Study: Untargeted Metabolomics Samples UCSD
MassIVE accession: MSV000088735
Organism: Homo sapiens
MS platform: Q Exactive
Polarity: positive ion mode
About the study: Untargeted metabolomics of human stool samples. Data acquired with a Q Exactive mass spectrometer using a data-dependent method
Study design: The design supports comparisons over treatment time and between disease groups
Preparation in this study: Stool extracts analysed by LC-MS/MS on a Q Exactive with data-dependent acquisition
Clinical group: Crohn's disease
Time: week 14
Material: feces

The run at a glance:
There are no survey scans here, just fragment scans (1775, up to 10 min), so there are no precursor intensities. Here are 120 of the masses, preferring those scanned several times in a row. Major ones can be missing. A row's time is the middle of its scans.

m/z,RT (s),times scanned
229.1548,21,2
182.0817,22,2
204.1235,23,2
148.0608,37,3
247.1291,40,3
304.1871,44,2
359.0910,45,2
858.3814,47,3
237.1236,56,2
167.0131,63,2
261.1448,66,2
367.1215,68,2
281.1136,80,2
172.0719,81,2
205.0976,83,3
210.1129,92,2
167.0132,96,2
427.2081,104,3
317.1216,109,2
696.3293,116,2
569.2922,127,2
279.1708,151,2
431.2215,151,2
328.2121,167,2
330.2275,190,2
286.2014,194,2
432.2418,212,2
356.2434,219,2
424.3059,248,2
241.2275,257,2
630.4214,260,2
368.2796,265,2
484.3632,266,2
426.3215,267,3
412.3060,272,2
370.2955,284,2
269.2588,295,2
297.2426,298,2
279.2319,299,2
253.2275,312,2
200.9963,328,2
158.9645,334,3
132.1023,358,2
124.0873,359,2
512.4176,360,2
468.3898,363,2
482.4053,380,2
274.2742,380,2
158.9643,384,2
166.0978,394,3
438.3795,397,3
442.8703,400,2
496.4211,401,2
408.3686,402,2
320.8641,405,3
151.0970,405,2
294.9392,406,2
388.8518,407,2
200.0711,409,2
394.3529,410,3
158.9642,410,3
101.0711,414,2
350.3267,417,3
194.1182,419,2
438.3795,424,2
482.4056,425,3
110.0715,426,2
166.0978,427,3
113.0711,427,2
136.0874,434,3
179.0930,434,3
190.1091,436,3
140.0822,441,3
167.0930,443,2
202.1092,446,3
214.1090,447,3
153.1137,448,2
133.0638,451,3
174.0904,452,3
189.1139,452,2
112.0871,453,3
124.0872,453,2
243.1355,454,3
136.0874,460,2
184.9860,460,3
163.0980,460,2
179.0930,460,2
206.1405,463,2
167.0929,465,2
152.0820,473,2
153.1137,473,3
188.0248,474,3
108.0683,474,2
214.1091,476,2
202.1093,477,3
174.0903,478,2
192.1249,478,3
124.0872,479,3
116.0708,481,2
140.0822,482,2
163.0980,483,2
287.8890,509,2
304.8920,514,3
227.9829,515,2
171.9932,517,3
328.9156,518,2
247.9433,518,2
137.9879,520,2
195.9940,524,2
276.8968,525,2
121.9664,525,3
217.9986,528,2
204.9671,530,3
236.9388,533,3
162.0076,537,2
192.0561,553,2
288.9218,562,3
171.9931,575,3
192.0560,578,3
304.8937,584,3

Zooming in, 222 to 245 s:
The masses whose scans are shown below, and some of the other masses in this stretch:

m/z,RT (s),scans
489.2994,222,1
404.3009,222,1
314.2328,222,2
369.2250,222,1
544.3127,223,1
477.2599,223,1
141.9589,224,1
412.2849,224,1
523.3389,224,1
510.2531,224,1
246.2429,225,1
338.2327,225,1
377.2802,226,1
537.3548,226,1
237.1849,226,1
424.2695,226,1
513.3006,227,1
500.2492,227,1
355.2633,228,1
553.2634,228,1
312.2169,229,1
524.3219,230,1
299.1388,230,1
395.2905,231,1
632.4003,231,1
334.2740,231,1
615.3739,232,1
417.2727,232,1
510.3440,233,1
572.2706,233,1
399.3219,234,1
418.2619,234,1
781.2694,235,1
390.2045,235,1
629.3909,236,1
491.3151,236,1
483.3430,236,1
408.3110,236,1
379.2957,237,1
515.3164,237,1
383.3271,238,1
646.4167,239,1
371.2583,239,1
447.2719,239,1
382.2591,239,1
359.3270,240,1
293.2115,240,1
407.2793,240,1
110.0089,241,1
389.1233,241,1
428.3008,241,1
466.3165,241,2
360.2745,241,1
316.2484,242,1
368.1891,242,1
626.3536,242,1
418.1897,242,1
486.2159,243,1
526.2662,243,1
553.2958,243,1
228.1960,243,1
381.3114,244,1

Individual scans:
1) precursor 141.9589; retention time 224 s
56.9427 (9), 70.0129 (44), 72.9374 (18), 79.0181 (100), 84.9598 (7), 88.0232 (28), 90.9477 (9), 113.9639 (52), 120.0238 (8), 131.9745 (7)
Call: Likely inorganic or metal-containing ion. (p = 0.80)

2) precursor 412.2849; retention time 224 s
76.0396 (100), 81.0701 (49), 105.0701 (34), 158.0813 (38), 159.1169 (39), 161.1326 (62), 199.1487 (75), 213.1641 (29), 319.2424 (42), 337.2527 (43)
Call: Level 3: related to the [M+H-2H2O]+ ion of Glycoursodeoxycholic acid, CC(CCC(=O)NCC(=O)O)C1CCC2C3C(O)CC4CC(O)CCC4(C)C3CCC12C, with -H2 (-2.0157 Da). That gives C26H38NO3+. The scaffold is a hypothesis.
Peak assignments: 337.2527 C24H33O+; 319.2424 C24H31+; 213.1641 C16H21+; 199.1487 C15H19+; 161.1326 C12H17+; 159.1169 C12H15+; 158.0813 C7H12NO3+; 105.0701 C8H9+; 81.0701 C6H9+; 76.0396 C2H6NO2+

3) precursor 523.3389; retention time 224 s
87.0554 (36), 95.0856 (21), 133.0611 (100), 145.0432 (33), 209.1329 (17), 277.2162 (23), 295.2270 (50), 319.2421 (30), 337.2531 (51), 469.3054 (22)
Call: C28H47N2O7+; most likely C28H46N2O7 as [M+H]+. No structure assigned. (p = 0.73). Likely class: Steroids and steroid derivatives.
Peak assignments: 469.3054 C28H41N2O4+; 295.2270 C18H31O3+; 277.2162 C18H29O2+; 209.1329 C16H17+; 133.0611 C4H9N2O3+; 95.0856 C7H11+; 87.0554 C3H7N2O+

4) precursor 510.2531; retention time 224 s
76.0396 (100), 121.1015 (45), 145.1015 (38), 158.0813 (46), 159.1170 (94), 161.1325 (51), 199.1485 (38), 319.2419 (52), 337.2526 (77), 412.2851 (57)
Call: Tentative composition C26H40NO7S+. (p = 0.63). Likely class: Steroids and steroid derivatives.
Peak assignments: 412.2851 C26H38NO3+; 337.2526 C24H33O+; 319.2419 C24H31+; 199.1485 C15H19+; 161.1325 C12H17+; 159.1170 C12H15+; 158.0813 C7H12NO3+; 145.1015 C11H13+; 121.1015 C9H13+; 76.0396 C2H6NO2+

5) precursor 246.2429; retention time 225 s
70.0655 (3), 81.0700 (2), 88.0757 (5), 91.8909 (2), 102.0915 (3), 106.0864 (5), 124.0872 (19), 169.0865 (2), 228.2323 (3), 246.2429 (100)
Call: Composition C14H32NO2+; not identified further. (p = 1.00). Likely class: Fatty Acyls.
Peak assignments: 246.2429 precursor; 228.2323 C14H30NO+; 81.0700 C6H9+

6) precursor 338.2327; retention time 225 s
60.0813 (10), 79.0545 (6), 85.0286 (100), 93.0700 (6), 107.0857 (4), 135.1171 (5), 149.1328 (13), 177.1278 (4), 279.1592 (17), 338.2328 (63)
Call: [M+H]+ of CAR 12:3, C19H31NO4 (rule-based lipid annotation).
Peak assignments: 338.2328 precursor; 279.1592 C16H23O4+; 177.1278 C12H17O+; 149.1328 C11H17+; 135.1171 C10H15+; 107.0857 C8H11+; 93.0700 C7H9+; 85.0286 C4H5O2+; 79.0545 C6H7+; 60.0813 C3H10N+

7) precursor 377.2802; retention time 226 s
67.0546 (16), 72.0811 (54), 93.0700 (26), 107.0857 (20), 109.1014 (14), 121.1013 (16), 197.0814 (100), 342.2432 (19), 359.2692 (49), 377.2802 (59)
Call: Tentative composition C22H37N2O3+. (p = 0.89).
Peak assignments: 377.2802 precursor; 359.2692 C22H35N2O2+; 342.2432 C22H32NO2+; 121.1013 C9H13+; 109.1014 C8H13+; 107.0857 C8H11+; 93.0700 C7H9+; 72.0811 C4H10N+; 67.0546 C5H7+

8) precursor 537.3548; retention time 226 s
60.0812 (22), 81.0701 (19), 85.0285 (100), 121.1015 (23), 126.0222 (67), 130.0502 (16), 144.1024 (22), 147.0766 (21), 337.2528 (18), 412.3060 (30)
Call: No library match. Formula: undetermined. Fragments with one fitting formula: 147.0766 C5H11N2O3+, 144.1024 C7H14NO2+, 130.0502 C5H8NO3+, 121.1015 C9H13+, 85.0285 C4H5O2+, 81.0701 C6H9+, 60.0812 C3H10N+. Commonly read as 85.0285 (the acylcarnitine marker), though other structures fit.

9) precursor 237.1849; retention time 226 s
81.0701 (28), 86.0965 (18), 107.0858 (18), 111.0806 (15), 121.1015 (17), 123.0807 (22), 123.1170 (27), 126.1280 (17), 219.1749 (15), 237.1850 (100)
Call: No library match. Formula: undetermined. Precursor loses H2O to 219.1749. Fragments with one fitting formula: 123.1170 C9H15+, 123.0807 C8H11O+, 121.1015 C9H13+, 111.0806 C7H11O+, 107.0858 C8H11+, 86.0965 C5H12N+, 81.0701 C6H9+. Commonly read as 86.0965 (leucine or isoleucine immonium), though other structures fit.

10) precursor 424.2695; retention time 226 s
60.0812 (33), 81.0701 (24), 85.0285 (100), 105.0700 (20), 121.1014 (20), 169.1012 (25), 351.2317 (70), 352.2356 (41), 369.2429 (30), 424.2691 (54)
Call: acylcarnitine; CAR 16:4;O2; C23H37NO6; [M+H]+.
Peak assignments: 424.2691 precursor; 169.1012 C13H13+; 121.1014 C9H13+; 105.0700 C8H9+; 85.0285 C4H5O2+; 81.0701 C6H9+; 60.0812 C3H10N+

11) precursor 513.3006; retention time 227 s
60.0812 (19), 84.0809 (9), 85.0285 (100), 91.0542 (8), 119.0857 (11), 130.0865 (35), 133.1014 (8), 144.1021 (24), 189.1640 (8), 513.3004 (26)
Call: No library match. Formula candidates: C26H45N2O6S+ 0.12. Fragments with one fitting formula: 144.1021 C7H14NO2+, 133.1014 C10H13+, 130.0865 C6H12NO2+, 119.0857 C9H11+, 91.0542 C7H7+, 85.0285 C4H5O2+, 84.0809 C5H10N+, 60.0812 C3H10N+. Commonly read as 85.0285 (the acylcarnitine marker), though other structures fit.

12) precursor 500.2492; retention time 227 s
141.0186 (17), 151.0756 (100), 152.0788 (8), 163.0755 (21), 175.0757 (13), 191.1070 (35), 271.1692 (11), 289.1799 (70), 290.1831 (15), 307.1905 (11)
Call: C24H38NO10+; most likely C24H34O10 as [M+NH4]+. No structure assigned. (p = 0.99).
Peak assignments: 307.1905 C18H27O4+; 289.1799 C18H25O3+; 271.1692 C18H23O2+; 191.1070 C12H15O2+; 175.0757 C11H11O2+; 163.0755 C10H11O2+; 151.0756 C9H11O2+; 141.0186 C6H5O4+

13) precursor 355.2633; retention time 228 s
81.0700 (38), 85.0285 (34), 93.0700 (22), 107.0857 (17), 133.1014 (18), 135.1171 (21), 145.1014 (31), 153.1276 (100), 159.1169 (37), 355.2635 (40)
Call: Composition C24H35O2+; not identified further. (p = 0.93). Likely class: Steroids and steroid derivatives.
Peak assignments: 355.2635 precursor; 159.1169 C12H15+; 153.1276 C10H17O+; 145.1014 C11H13+; 135.1171 C10H15+; 133.1014 C10H13+; 107.0857 C8H11+; 93.0700 C7H9+; 85.0285 C4H5O2+; 81.0700 C6H9+

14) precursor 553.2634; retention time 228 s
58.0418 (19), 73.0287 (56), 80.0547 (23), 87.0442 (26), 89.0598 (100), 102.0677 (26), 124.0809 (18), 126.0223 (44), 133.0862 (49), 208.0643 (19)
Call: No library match. Formula: undetermined. Fragments with one fitting formula: 133.0862 C6H13O3+, 89.0598 C4H9O2+, 87.0442 C4H7O2+, 73.0287 C3H5O2+. Commonly read as 133.0862 (polyethylene glycol unit), 89.0598 (polyethylene glycol unit), though other structures fit.

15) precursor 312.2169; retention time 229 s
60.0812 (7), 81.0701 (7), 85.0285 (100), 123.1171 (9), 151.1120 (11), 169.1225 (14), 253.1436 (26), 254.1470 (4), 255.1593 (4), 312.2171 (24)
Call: Fragments are those of a acylcarnitine. Mass fits CAR 10:2, C17H29NO4, as [M+H]+.
Peak assignments: 312.2171 precursor; 253.1436 C14H21O4+; 169.1225 C10H17O2+; 151.1120 C10H15O+; 123.1171 C9H15+; 85.0285 C4H5O2+; 81.0701 C6H9+; 60.0812 C3H10N+

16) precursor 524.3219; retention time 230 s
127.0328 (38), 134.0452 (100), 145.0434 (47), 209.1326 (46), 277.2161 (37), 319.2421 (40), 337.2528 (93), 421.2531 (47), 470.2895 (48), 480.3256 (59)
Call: [M+H]+ of C28H45NO8; probably Asp-CA, CC(CCC(=O)NC(CC(=O)O)C(=O)O)C1CCC2C3C(O)CC4CC(O)CCC4(C)C3CC(O)C12C or a near isomer. (p = 0.83). Likely class: Steroids and steroid derivatives.
Peak assignments: 470.2895 C28H40NO5+; 277.2161 C18H29O2+; 209.1326 C16H17+; 134.0452 C4H8NO4+
Structure candidates for C28H45NO8 [M+H]+, most likely first: Asp-CA, CC(CCC(=O)NC(CC(=O)O)C(=O)O)C1CCC2C3C(O)CC4CC(O)CCC4(C)C3CC(O)C12C: 0.19; other: 0.81

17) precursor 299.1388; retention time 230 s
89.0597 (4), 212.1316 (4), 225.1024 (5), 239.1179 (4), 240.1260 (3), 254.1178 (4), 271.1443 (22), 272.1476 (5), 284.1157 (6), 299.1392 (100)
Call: C17H19N2O3+; most likely C17H18N2O3 as [M+H]+. No structure assigned. A better scan would help confirm this. (p = 0.76).
Peak assignments: 299.1392 precursor; 284.1157 C16H16N2O3+•; 271.1443 C16H19N2O2+; 254.1178 C16H16NO2+; 240.1260 C15H16N2O+•; 239.1179 C15H15N2O+; 225.1024 C14H13N2O+; 212.1316 C14H16N2+•

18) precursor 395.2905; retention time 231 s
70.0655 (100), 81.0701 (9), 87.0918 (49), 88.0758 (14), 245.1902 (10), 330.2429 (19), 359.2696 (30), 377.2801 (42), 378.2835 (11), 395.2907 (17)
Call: C22H39N2O4+; most likely C22H38N2O4 as [M+H]+. No structure assigned. (p = 0.84).
Peak assignments: 395.2907 precursor; 377.2801 C22H37N2O3+; 359.2696 C22H35N2O2+; 330.2429 C21H32NO2+; 245.1902 C17H25O+; 88.0758 C4H10NO+; 87.0918 C4H11N2+; 81.0701 C6H9+; 70.0655 C4H8N+

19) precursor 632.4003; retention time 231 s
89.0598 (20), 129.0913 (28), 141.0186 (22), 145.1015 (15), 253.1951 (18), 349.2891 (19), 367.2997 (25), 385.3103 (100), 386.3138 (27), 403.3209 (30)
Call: C32H58NO11+; most likely C32H54O11 as [M+NH4]+. No structure assigned. (p = 0.93). Likely class: Steroids and steroid derivatives.
Peak assignments: 403.3209 C26H43O3+; 253.1951 C19H25+; 145.1015 C11H13+; 141.0186 C6H5O4+; 129.0913 C7H13O2+; 89.0598 C4H9O2+

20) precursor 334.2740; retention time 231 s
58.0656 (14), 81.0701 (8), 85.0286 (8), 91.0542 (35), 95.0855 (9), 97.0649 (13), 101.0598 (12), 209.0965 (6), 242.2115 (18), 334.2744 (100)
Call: Composition C21H36NO2+; not identified further. (p = 0.94).
Peak assignments: 334.2744 precursor; 242.2115 C14H28NO2+; 101.0598 C5H9O2+; 97.0649 C6H9O+; 95.0855 C7H11+; 91.0542 C7H7+; 85.0286 C4H5O2+; 81.0701 C6H9+; 58.0656 C3H8N+
Structure candidates for C21H32O2 [M+NH4]+, most likely first: Calusterone, CC1CC2=CC(=O)CCC2(C)C2CCC3(C)C(CCC3(C)O)C12: 0.07; 20-hydroxypregn-4-en-3-one, CC(O)C1CCC2C3CCC4=CC(=O)CCC4(C)C3CCC12C: 0.05; pregnenolone, CC(=O)C1CCC2C3CC=C4CC(O)CCC4(C)C3CCC12C: 0.04; other: 0.84

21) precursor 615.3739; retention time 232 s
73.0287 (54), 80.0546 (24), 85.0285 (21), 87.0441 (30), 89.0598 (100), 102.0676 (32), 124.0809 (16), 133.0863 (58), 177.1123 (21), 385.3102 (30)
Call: Comes out with scan 19, and the two masses fit one molecule, C32H54O11, as [M+NH4]+ there and [M+H]+ here. So this ion is probably C32H55O11+.
Peak assignments: 385.3102 C26H41O2+; 177.1123 C8H17O4+; 133.0863 C6H13O3+; 89.0598 C4H9O2+; 87.0441 C4H7O2+; 85.0285 C4H5O2+; 73.0287 C3H5O2+

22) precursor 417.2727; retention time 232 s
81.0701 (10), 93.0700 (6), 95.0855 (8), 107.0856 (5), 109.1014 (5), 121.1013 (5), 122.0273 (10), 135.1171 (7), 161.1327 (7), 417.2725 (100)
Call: Comes out with scan 18, and the two masses fit one molecule, C22H38N2O4, as [M+H]+ there and [M+Na]+ here. The ion is then C22H38N2NaO4+.
Peak assignments: 417.2725 precursor; 161.1327 C12H17+; 135.1171 C10H15+; 121.1013 C9H13+; 109.1014 C8H13+; 107.0856 C8H11+; 95.0855 C7H11+; 93.0700 C7H9+; 81.0701 C6H9+

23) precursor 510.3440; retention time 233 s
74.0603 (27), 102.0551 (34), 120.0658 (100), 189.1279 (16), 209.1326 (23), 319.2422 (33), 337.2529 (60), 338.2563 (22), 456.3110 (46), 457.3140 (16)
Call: Tentative: Thr-CA (C28H47NO7, [M+H]+), CC(O)C(NC(=O)CCC(C)C1CCC2C3C(O)CC4CC(O)CCC4(C)C3CC(O)C12C)C(=O)O, or a close isomer. The isomer Thr-bMCA (CC(O)C(NC(=O)CCC(C)C1CCC2C3C(O)C(O)C4CC(O)CCC4(C)C3CCC12C)C(=O)O) fits about as well.
Peak assignments: 456.3110 C28H42NO4+; 209.1326 C16H17+; 120.0658 C4H10NO3+; 102.0551 C4H8NO2+

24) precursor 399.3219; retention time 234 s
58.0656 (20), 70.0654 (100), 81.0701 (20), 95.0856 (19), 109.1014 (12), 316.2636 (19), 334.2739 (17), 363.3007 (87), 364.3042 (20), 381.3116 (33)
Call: Composition C22H43N2O4+; not identified further. (p = 0.99).
Peak assignments: 381.3116 C22H41N2O3+; 363.3007 C22H39N2O2+; 334.2739 C21H36NO2+; 316.2636 C21H34NO+; 109.1014 C8H13+; 95.0856 C7H11+; 81.0701 C6H9+; 70.0654 C4H8N+; 58.0656 C3H8N+

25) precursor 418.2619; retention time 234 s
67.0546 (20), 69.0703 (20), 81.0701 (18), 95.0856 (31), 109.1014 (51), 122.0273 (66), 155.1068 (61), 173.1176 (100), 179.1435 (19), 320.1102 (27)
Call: C21H40NO5S+; most likely C21H39NO5S as [M+H]+. No structure assigned. (p = 0.92). Likely class: Fatty Acyls.
Peak assignments: 179.1435 C12H19O+; 173.1176 C9H17O3+; 155.1068 C9H15O2+; 122.0273 C3H8NO2S+; 109.1014 C8H13+; 95.0856 C7H11+; 81.0701 C6H9+; 69.0703 C5H9+; 67.0546 C5H7+

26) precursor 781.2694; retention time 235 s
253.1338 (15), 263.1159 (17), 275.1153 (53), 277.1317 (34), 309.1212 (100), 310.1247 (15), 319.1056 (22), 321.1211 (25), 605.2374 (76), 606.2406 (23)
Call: C39H42N4NaO12+; most likely C39H42N4O12 as [M+Na]+. No structure assigned. (p = 0.79). Likely class: Tetrapyrroles and derivatives. This ion alone may not settle the call.
Peak assignments: 321.1211 C17H18N2NaO3+; 319.1056 C17H16N2NaO3+; 309.1212 C16H18N2NaO3+; 277.1317 C16H18N2NaO+; 263.1159 C15H16N2NaO+; 253.1338 C16H17N2O+

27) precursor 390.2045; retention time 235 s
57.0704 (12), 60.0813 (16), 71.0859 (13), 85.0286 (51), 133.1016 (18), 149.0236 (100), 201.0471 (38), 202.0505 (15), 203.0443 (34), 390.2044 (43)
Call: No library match. Formula candidates: C18H33NO6P+ 0.37. Fragments with one fitting formula: 133.1016 C10H13+, 85.0286 C4H5O2+, 71.0859 C5H11+, 60.0813 C3H10N+, 57.0704 C4H9+. Commonly read as 85.0286 (the acylcarnitine marker), though other structures fit.

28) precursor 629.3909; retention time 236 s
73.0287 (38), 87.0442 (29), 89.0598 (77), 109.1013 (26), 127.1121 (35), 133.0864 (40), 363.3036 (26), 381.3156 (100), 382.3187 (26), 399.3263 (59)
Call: C33H57O11+; most likely C33H56O11 as [M+H]+. No structure assigned. (p = 0.97). Likely class: Steroids and steroid derivatives.
Peak assignments: 399.3263 C27H43O2+; 133.0864 C6H13O3+; 127.1121 C8H15O+; 109.1013 C8H13+; 89.0598 C4H9O2+; 87.0442 C4H7O2+; 73.0287 C3H5O2+

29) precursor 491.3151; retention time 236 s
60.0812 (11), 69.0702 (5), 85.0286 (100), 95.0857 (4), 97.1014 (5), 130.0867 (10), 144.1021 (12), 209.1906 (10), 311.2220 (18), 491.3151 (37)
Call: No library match. Formula: undetermined. Fragments with one fitting formula: 144.1021 C7H14NO2+, 130.0867 C6H12NO2+, 85.0286 C4H5O2+, 69.0702 C5H9+, 60.0812 C3H10N+. Commonly read as 85.0286 (the acylcarnitine marker), though other structures fit.

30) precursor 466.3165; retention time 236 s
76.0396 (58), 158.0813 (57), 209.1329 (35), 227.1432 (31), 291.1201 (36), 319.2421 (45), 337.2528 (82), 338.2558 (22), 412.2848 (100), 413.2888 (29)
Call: C26H43NO6, seen as [M+H]+. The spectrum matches glycocholic acid, CC(CCC(=O)NCC(=O)O)C1CCC2C3C(O)CC4CC(O)CCC4(C)C3CC(O)C12C (MSI level 2). (Lipids and lipid-like molecules / Steroids and steroid derivatives).
Peak assignments: 412.2848 C26H38NO3+; 337.2528 C24H33O+; 319.2421 C24H31+; 227.1432 C16H19O+; 209.1329 C16H17+; 158.0813 C7H12NO3+ (piece *C(C)CCC(=O)NCC(=O)O); 76.0396 C2H6NO2+

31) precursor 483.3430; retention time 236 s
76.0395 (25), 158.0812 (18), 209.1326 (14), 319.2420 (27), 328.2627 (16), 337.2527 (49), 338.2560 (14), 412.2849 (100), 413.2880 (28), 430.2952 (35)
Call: Tentative: glycocholic acid (C26H43NO6, [M+NH4]+), CC(CCC(=O)NCC(=O)O)C1CCC2C3C(O)CC4CC(O)CCC4(C)C3CC(O)C12C, or a close isomer. Belongs to Lipids and lipid-like molecules / Steroids and steroid derivatives.
Peak assignments: 430.2952 C26H40NO4+; 412.2849 C26H38NO3+; 337.2527 C24H33O+; 319.2420 C24H31+; 209.1326 C16H17+; 158.0812 C7H12NO3+; 76.0395 C2H6NO2+

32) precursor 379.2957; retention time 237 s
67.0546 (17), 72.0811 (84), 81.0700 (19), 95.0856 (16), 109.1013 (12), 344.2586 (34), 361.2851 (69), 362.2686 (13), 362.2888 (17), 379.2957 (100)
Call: C22H39N2O3+; most likely C22H38N2O3 as [M+H]+. No structure assigned. (p = 0.87).
Peak assignments: 379.2957 precursor; 362.2686 C22H36NO3+; 361.2851 C22H37N2O2+; 344.2586 C22H34NO2+; 109.1013 C8H13+; 95.0856 C7H11+; 81.0700 C6H9+; 72.0811 C4H10N+; 67.0546 C5H7+

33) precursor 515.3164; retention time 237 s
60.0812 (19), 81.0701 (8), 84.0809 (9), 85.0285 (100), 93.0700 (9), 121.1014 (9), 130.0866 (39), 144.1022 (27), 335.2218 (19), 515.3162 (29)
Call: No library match. Formula candidates: C26H47N2O6S+ 0.16. Fragments with one fitting formula: 144.1022 C7H14NO2+, 130.0866 C6H12NO2+, 121.1014 C9H13+, 93.0700 C7H9+, 85.0285 C4H5O2+, 84.0809 C5H10N+, 81.0701 C6H9+, 60.0812 C3H10N+. Commonly read as 85.0285 (the acylcarnitine marker), though other structures fit.

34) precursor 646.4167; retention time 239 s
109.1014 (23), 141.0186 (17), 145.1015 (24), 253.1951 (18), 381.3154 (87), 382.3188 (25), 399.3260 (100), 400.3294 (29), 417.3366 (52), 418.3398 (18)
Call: Appears at about the same time as scan 28, and together they fit one molecule, C33H56O11, as [M+H]+ there and [M+NH4]+ here. The ion is then C33H60NO11+.

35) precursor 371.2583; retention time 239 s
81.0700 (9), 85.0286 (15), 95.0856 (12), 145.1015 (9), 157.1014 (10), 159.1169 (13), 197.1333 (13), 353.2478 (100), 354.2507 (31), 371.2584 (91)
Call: C24H35O3+; most likely C24H38O5 as [M+H-2H2O]+. No structure assigned. (p = 0.85). Likely class: Steroids and steroid derivatives.
Peak assignments: 371.2584 precursor; 353.2478 C24H33O2+; 197.1333 C15H17+; 159.1169 C12H15+; 157.1014 C12H13+; 145.1015 C11H13+; 95.0856 C7H11+; 85.0286 C4H5O2+; 81.0700 C6H9+
Structure candidates for C24H38O5 [M+H-2H2O]+, most likely first: CC(CCC(=O)O)C1CCC2=C3C(O)CC4CC(O)CCC4(C)C3CC(O)C21C: 0.17; other: 0.83

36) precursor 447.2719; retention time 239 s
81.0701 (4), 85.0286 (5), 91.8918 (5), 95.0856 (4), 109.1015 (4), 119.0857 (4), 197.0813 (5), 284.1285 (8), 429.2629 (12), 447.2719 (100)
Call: Tentative composition C24H40NaO6+. (p = 0.81).
Peak assignments: 447.2719 precursor; 429.2629 C24H38NaO5+; 197.0813 C10H13O4+; 119.0857 C9H11+; 109.1015 C8H13+; 95.0856 C7H11+; 85.0286 C4H5O2+; 81.0701 C6H9+

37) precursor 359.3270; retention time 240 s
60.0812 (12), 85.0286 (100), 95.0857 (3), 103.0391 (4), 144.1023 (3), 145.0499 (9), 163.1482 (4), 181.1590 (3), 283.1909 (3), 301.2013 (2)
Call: [M]+ of C20H43N2O3; probably CCCCCCCCCCCC(=O)NCCC[N+](C)(C)CC(O)CO or a near isomer. A better scan would help confirm this. (p = 0.75).
Peak assignments: 85.0286 C4H5O2+; 60.0812 C3H10N+

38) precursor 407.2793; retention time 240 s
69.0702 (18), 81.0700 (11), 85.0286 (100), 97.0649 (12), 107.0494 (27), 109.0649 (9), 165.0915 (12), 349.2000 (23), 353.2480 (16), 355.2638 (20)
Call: C24H39O5+; most likely C24H38O5 as [M+H]+. No structure assigned. (p = 0.85).
Peak assignments: 353.2480 C24H33O2+; 165.0915 C10H13O2+; 109.0649 C7H9O+; 107.0494 C7H7O+; 97.0649 C6H9O+; 85.0286 C4H5O2+; 81.0700 C6H9+; 69.0702 C5H9+
Structure candidates for C24H38O5 [M+H]+, most likely first: 3-Dehydrocholic acid, CC(CCC(=O)O)C1CCC2C3C(O)CC4CC(=O)CCC4(C)C3CC(O)C12C: 0.34; Alfaprostol, COC(=O)CCCC=CCC1C(O)CC(O)C1C#CC(O)CCC1CCCCC1: 0.05; other: 0.61

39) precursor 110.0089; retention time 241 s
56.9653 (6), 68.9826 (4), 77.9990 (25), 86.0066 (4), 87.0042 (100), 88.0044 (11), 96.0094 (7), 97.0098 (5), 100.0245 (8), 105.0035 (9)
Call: Likely magnesium adduct ion: MgC3H4NO2+. (p = 0.94)

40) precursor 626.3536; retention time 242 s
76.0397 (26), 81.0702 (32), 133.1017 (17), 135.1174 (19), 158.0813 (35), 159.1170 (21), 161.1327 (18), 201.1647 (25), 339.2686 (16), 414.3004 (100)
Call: Tentative composition C32H52NO11+. (p = 0.62). Likely class: Steroids and steroid derivatives.
Peak assignments: 414.3004 C26H40NO3+; 339.2686 C24H35O+; 201.1647 C15H21+; 161.1327 C12H17+; 159.1170 C12H15+; 158.0813 C7H12NO3+; 135.1174 C10H15+; 133.1017 C10H13+; 81.0702 C6H9+; 76.0397 C2H6NO2+
Structure candidates for C32H51NO11 [M+H]+, most likely first: Glycochenodeoxycholic acid 3-glucuronide, CC(CCC(=O)NCC(=O)O)C1CCC2C3C(O)CC4CC(OC5OC(C(=O)O)C(O)C(O)C5O)CCC4(C)C3CCC12C: 0.34; CC(CCC(=O)NCC(=O)O)C1CCC2C3CCC4CC(OC5OC(C(=O)O)C(O)C(O)C5O)CCC4(C)C3CC(O)C12C (in silico): 0.04; other: 0.62

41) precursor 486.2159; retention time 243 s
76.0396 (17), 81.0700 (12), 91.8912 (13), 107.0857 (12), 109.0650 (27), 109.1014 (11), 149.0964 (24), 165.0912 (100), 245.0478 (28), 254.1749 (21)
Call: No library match. Formula candidates: C23H36NO8S+ 0.82. If C23H36NO8S+: fragments: 254.1749 C14H24NO3+, 245.0478 C10H13O5S+, 165.0912 C10H13O2+, 149.0964 C10H13O+, 109.1014 C8H13+, 109.0650 C7H9O+, 107.0857 C8H11+, 81.0700 C6H9+.

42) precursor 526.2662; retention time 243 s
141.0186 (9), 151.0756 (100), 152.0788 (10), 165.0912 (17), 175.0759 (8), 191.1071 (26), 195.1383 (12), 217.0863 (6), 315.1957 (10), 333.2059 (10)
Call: C26H40NO10+; most likely C26H36O10 as [M+NH4]+. No structure assigned. (p = 0.98). Likely class: Organooxygen compounds.
Peak assignments: 333.2059 C20H29O4+; 315.1957 C20H27O3+; 217.0863 C13H13O3+; 195.1383 C12H19O2+; 191.1071 C12H15O2+; 175.0759 C11H11O2+; 165.0912 C10H13O2+; 151.0756 C9H11O2+; 141.0186 C6H5O4+

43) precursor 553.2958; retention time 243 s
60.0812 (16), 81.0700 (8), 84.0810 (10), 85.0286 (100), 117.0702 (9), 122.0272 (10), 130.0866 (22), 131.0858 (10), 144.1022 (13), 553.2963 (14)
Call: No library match. Formula candidates: C28H45N2O7S+ 0.15. Fragments with one fitting formula: 144.1022 C7H14NO2+, 131.0858 C10H11+, 130.0866 C6H12NO2+, 117.0702 C9H9+, 85.0286 C4H5O2+, 84.0810 C5H10N+, 81.0700 C6H9+, 60.0812 C3H10N+. Commonly read as 85.0286 (the acylcarnitine marker), though other structures fit.

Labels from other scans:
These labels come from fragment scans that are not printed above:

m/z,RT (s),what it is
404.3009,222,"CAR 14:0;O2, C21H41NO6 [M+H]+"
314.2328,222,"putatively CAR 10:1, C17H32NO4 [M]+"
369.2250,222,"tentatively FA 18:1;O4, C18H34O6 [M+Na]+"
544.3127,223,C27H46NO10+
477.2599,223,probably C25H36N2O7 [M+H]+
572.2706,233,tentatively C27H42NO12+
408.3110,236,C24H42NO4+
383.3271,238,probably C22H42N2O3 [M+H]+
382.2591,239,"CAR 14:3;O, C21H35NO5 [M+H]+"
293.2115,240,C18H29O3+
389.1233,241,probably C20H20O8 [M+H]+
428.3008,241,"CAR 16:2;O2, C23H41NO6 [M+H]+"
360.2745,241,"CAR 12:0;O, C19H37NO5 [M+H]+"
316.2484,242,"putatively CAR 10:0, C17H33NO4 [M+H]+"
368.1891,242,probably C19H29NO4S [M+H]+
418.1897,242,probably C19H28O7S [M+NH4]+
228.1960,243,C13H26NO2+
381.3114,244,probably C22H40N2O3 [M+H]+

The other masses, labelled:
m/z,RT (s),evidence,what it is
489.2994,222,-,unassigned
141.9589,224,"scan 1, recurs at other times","probably an inorganic or metal-containing ion (perhaps background, or a peak's tail)"
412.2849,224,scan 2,C26H38NO3+
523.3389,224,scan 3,probably C28H46N2O7 [M+H]+
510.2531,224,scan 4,tentatively C26H40NO7S+
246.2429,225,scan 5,C14H32NO2+
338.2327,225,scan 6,"CAR 12:3, C19H31NO4 [M+H]+"
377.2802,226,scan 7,tentatively C22H37N2O3+
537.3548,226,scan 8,unassigned
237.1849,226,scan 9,unassigned
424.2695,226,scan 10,"CAR 16:4;O2, C23H37NO6 [M+H]+"
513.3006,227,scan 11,unassigned
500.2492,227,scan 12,probably C24H34O10 [M+NH4]+
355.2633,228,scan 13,C24H35O2+
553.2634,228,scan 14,unassigned
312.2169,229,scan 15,"CAR 10:2, C17H29NO4 [M+H]+"
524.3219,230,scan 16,"likely Asp-CA or an isomer, C28H45NO8 [M+H]+"
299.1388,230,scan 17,probably C17H18N2O3 [M+H]+
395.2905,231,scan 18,probably C22H38N2O4 [M+H]+
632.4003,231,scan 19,probably C32H54O11 [M+NH4]+
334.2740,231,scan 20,C21H36NO2+
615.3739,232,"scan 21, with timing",probably [M+H]+ of the molecule that gives 632.4003 (C32H54O11)
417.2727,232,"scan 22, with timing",probably [M+Na]+ of the molecule that gives 395.2905 (C22H38N2O4)
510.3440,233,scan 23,"tentatively Thr-CA or an isomer, C28H47NO7 [M+H]+"
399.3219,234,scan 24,C22H43N2O4+
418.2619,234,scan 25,probably C21H39NO5S [M+H]+
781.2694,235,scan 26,probably C39H42N4O12 [M+Na]+
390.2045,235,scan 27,unassigned
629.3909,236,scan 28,probably C33H56O11 [M+H]+
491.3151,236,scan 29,unassigned
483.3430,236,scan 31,"tentatively glycocholic acid or an isomer, C26H43NO6 [M+NH4]+"
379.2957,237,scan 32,probably C22H38N2O3 [M+H]+
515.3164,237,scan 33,unassigned
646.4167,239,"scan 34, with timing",probably [M+NH4]+ of the molecule that gives 629.3909 (C33H56O11)
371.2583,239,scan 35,probably C24H38O5 [M+H-2H2O]+
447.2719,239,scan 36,tentatively C24H40NaO6+
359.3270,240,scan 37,"likely CCCCCCCCCCCC(=O)NCCC[N+](C)(C)CC(O)CO or an isomer, C20H43N2O3 [M]+, usually a lab contaminant"
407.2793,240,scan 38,probably C24H38O5 [M+H]+
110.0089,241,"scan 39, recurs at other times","probably a magnesium adduct ion (perhaps background, or a peak's tail)"
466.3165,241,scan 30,"putatively glycocholic acid, C26H43NO6 [M+H]+"
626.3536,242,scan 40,tentatively C32H52NO11+
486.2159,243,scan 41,unassigned
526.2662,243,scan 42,probably C26H36O10 [M+NH4]+
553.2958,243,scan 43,unassigned

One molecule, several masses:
- At 231 s, 2 masses probably come from one molecule, C22H38N2O4: 395.2905 [M+H]+ and 417.2727 [M+Na]+.
- At 231 s, 2 masses probably come from one molecule, C32H54O11: 632.4003 [M+NH4]+ and 615.3739 [M+H]+.
- At 236 s, 2 masses probably come from one molecule, C33H56O11: 629.3909 [M+H]+ and 646.4167 [M+NH4]+.